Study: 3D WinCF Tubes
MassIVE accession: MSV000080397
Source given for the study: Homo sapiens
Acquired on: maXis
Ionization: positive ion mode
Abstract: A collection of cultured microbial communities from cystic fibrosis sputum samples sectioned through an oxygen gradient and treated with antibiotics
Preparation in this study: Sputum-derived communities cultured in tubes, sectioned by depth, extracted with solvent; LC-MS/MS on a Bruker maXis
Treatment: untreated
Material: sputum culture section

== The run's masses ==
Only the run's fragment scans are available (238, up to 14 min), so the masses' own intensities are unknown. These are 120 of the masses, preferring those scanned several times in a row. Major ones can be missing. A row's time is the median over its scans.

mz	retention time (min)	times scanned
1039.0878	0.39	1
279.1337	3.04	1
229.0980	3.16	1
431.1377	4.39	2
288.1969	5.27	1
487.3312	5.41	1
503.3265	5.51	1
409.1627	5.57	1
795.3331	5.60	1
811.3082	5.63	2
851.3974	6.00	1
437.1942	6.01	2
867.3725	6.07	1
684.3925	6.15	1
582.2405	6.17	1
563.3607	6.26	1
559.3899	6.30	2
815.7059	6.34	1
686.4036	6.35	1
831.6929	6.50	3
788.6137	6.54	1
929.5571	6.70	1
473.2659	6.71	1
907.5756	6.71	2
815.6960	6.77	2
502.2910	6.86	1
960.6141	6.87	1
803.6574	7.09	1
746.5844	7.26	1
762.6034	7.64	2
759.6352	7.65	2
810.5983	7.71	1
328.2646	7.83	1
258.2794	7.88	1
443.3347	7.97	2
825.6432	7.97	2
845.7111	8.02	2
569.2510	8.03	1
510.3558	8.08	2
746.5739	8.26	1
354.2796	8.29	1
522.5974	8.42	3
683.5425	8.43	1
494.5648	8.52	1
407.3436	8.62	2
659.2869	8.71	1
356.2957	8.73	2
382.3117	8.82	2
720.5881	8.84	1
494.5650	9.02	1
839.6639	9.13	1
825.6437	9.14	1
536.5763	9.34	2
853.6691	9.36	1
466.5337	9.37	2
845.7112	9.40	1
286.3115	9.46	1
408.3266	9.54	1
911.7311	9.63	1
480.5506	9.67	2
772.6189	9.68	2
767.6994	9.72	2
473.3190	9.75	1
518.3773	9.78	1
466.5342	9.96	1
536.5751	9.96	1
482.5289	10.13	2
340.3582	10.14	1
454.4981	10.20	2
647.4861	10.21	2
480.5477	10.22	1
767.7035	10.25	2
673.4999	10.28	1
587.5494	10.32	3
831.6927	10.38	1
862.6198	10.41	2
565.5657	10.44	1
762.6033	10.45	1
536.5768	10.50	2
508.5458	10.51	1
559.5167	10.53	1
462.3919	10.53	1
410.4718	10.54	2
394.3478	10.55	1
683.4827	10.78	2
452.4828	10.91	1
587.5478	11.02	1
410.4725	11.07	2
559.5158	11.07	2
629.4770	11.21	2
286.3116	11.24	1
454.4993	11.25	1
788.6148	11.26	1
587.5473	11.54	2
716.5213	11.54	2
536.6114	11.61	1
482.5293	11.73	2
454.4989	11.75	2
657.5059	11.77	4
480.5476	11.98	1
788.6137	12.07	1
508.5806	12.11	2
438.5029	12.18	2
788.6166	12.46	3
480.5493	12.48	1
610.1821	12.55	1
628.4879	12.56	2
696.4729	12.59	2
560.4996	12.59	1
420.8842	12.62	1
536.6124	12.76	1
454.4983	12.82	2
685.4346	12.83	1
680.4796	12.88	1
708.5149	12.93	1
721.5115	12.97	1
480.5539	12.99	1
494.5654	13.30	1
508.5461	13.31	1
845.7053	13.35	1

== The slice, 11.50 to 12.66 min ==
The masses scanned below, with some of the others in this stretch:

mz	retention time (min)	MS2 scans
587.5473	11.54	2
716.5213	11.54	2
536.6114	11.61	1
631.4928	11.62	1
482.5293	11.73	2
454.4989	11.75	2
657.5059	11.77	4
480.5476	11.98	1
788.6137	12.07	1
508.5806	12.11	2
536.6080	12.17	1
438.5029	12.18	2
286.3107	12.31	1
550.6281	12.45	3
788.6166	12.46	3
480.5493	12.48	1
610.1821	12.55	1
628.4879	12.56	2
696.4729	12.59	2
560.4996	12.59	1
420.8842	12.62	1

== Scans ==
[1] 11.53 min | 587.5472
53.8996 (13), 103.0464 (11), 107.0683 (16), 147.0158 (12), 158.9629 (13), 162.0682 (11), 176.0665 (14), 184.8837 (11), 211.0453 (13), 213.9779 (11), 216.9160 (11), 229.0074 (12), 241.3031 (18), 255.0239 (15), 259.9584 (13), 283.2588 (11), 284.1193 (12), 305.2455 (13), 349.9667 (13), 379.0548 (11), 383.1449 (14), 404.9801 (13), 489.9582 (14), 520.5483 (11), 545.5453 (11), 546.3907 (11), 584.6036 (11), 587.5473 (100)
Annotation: Composition C36H72N2NaO2+; not identified further. This ion alone may not settle the call. Much of the strong signal is not assigned to this ion.

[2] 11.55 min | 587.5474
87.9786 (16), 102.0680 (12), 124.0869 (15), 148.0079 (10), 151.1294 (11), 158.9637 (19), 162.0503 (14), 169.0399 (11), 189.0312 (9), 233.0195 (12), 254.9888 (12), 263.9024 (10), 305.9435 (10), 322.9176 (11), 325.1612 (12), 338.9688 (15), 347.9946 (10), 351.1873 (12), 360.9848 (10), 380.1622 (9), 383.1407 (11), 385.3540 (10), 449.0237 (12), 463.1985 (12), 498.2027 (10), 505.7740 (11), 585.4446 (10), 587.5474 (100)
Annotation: Composition C36H72N2NaO2+; not identified further. This ion alone may not settle the call. Much of the strong signal is not assigned to this ion.

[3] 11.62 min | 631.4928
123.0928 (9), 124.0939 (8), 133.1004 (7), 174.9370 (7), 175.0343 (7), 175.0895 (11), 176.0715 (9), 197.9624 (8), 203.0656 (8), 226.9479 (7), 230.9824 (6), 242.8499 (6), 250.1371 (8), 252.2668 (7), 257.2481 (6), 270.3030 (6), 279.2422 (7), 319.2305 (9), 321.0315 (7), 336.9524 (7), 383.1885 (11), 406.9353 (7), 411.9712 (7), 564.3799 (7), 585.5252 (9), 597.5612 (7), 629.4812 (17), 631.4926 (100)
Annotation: Best ion formula, uncertain: C39H67O6+. This scan alone may not settle the call.

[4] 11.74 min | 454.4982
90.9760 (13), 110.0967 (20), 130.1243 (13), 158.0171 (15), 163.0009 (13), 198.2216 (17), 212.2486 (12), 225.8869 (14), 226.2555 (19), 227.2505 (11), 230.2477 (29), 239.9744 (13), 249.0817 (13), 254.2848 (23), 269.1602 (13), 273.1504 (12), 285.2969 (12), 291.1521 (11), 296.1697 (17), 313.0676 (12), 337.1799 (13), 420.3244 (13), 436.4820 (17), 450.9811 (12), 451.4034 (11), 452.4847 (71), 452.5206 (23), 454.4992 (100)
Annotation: Best ion formula, uncertain: C30H64NO+.

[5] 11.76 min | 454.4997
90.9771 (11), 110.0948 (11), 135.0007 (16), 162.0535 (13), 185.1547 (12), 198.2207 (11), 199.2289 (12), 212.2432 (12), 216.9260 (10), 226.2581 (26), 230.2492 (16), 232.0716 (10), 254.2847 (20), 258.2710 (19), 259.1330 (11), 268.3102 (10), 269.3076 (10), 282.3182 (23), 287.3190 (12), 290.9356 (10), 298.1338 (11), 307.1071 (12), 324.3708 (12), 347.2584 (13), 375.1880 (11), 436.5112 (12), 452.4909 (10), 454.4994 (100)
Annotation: Best ion formula, uncertain: C30H64NO+. This scan alone may not settle the call.

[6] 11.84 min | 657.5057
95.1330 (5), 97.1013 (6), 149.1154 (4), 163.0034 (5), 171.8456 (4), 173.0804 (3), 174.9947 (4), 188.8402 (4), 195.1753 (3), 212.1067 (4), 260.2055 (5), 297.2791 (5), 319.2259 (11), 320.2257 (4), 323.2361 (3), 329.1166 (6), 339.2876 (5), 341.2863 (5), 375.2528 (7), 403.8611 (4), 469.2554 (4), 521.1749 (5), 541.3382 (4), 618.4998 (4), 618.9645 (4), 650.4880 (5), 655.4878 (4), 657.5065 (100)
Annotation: Best ion formula, uncertain: C39H70NaO6+. This ion alone may not settle the call.

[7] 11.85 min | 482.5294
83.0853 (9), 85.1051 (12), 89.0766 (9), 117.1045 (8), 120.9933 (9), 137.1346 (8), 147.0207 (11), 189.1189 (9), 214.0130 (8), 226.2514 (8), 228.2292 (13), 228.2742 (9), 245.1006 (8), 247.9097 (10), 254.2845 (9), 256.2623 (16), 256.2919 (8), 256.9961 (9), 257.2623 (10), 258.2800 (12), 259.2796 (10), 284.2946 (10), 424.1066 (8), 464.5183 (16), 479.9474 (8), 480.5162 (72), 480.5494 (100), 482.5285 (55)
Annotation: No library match. No confident formula. Losses from the precursor: H2O to 464.5183. Fragments with one fitting formula: 83.0853 C6H11+.

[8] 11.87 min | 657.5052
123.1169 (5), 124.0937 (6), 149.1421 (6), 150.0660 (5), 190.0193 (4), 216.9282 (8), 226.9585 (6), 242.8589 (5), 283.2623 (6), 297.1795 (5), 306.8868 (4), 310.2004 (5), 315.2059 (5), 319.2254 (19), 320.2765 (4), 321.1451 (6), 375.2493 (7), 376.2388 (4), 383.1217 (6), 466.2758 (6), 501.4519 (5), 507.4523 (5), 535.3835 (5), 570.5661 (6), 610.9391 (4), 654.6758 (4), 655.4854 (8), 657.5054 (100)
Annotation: Best ion formula, uncertain: C39H70NaO6+. This ion alone may not settle the call.

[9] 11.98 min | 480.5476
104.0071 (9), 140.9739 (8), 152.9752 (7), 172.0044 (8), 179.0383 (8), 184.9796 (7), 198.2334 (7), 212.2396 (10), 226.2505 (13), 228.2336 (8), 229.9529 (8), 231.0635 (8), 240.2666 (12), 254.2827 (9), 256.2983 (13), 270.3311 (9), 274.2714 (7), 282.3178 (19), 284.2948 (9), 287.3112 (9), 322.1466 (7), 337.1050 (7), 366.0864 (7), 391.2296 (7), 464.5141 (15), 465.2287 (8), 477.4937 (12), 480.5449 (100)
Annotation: Best ion formula, uncertain: C33H70N+. This scan alone may not settle the call.

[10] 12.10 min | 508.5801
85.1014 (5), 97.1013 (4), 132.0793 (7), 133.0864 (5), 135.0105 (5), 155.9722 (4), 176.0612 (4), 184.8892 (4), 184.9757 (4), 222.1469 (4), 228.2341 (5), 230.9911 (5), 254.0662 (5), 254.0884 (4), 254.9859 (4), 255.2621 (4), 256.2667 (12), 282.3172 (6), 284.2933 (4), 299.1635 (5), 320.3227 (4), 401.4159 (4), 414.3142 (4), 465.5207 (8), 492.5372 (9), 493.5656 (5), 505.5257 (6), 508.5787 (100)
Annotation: Best ion formula, uncertain: C35H74N+. This scan alone may not settle the call.

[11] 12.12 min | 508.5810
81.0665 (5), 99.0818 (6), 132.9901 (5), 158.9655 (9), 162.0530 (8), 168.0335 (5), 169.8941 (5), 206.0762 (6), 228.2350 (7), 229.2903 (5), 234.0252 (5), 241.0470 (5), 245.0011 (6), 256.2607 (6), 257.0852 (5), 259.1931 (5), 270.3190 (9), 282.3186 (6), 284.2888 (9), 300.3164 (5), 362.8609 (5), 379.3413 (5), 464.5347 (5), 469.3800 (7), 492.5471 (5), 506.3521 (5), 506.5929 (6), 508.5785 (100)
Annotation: Best ion formula, uncertain: C35H74N+. This scan alone may not settle the call.

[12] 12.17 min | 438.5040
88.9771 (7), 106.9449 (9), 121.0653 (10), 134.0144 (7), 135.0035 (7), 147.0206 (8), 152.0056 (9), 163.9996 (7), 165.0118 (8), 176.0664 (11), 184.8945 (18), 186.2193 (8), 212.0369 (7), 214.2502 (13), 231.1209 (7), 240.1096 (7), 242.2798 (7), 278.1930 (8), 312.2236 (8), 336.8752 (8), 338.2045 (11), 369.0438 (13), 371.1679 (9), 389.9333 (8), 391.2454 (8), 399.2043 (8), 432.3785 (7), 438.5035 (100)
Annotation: Best ion formula, uncertain: C30H64N+. This scan alone may not settle the call.

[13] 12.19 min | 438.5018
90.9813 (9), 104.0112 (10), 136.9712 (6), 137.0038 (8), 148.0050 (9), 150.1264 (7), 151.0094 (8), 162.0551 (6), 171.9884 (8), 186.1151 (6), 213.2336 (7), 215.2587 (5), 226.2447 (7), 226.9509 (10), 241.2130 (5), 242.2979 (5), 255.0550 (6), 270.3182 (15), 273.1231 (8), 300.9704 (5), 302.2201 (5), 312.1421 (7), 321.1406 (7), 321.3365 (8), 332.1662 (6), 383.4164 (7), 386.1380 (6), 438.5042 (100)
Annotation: Best ion formula, uncertain: C30H64N+. This scan alone may not settle the call.

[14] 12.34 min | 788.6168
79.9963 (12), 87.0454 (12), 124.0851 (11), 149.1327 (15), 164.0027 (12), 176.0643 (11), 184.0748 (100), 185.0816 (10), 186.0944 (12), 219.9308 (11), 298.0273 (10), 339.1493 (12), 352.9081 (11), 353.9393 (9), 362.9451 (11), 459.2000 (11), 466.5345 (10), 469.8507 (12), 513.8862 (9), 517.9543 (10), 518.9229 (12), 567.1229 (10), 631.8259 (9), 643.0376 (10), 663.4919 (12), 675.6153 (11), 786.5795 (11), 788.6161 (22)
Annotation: Likely the lipid PC 36:1 (C44H86NO8P, [M+H]+). Estimated probability 0.75.
Peak assignments: 788.6161 C44H87NO8P+ precursor; 663.4919 C36H72O8P+; 466.5345 C32H68N+; 185.0816 C9H13O4+; 184.0748 C12H10NO+; 149.1327 C11H17+

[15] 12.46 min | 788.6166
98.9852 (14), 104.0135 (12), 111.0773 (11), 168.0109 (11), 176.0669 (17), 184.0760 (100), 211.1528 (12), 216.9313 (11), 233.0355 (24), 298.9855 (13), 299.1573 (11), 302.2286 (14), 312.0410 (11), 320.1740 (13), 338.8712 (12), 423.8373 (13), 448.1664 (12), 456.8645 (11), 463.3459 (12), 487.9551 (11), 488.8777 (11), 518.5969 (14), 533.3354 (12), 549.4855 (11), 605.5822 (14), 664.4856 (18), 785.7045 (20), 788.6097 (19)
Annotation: C44H87NO8P+; most likely C44H86NO8P as [M+H]+. No structure assigned.

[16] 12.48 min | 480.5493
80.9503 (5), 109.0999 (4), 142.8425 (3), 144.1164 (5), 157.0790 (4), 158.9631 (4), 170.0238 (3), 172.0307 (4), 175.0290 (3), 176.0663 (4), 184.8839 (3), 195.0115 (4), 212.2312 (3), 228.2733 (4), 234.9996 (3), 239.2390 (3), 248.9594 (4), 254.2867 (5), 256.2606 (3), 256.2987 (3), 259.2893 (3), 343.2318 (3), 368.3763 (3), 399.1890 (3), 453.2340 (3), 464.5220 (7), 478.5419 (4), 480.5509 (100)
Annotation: Best ion formula, uncertain: C33H70N+.

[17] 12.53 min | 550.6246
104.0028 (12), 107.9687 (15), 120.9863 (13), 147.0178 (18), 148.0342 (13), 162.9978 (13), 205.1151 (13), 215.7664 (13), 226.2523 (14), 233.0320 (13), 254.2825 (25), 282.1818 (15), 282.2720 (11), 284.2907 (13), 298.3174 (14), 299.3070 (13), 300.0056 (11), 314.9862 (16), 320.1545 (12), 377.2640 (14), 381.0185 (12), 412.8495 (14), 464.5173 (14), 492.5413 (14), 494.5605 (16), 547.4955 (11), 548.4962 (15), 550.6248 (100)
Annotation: Best ion formula, uncertain: C38H80N+. This scan alone may not settle the call. Much of the strong signal is not assigned to this ion.

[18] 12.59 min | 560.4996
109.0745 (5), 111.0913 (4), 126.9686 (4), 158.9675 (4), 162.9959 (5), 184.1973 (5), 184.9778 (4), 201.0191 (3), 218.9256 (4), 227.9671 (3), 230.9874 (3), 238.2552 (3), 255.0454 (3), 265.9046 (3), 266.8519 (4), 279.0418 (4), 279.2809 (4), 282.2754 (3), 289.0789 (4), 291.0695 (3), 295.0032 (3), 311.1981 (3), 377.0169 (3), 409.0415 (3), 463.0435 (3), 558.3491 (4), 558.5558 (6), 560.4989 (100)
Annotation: Composition C34H67NNaO3+; not identified further. This ion alone may not settle the call.

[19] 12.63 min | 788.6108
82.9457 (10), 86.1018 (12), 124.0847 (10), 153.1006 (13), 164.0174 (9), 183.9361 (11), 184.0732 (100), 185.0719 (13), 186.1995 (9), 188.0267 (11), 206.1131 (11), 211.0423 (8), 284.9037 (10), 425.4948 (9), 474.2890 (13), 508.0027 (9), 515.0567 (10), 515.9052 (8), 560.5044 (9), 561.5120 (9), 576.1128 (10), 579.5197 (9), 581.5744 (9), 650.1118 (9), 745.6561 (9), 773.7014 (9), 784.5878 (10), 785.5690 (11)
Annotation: Best ion formula, uncertain: C44H87NO8P+. Estimated probability 0.58.
Peak assignments: 560.5044 C36H66NO3+; 184.0732 C5H15NO4P+

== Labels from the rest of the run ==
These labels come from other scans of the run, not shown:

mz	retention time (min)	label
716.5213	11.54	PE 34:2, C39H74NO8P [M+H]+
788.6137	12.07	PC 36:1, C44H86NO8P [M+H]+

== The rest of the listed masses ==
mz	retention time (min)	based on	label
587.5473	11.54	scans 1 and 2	probably C36H72N2NaO2+ (the spectrum may be mixed)
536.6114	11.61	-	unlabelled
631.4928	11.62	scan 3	tentatively C39H67O6+
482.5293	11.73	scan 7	unlabelled
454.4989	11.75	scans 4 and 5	tentatively C30H64NO+
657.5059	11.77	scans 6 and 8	tentatively C39H70NaO6+
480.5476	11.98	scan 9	tentatively C33H70N+
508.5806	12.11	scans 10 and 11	tentatively C35H74N+
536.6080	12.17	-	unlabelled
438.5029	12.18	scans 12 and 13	tentatively C30H64N+
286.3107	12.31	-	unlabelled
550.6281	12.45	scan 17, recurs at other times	tentatively C38H80N+ (the spectrum may be mixed) (perhaps background, or a peak's tail)
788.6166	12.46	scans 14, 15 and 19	likely PC 36:1, C44H86NO8P [M+H]+
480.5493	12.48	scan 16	tentatively C33H70N+
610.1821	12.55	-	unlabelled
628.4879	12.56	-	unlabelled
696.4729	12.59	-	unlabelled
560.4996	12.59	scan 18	probably C34H67NNaO3+
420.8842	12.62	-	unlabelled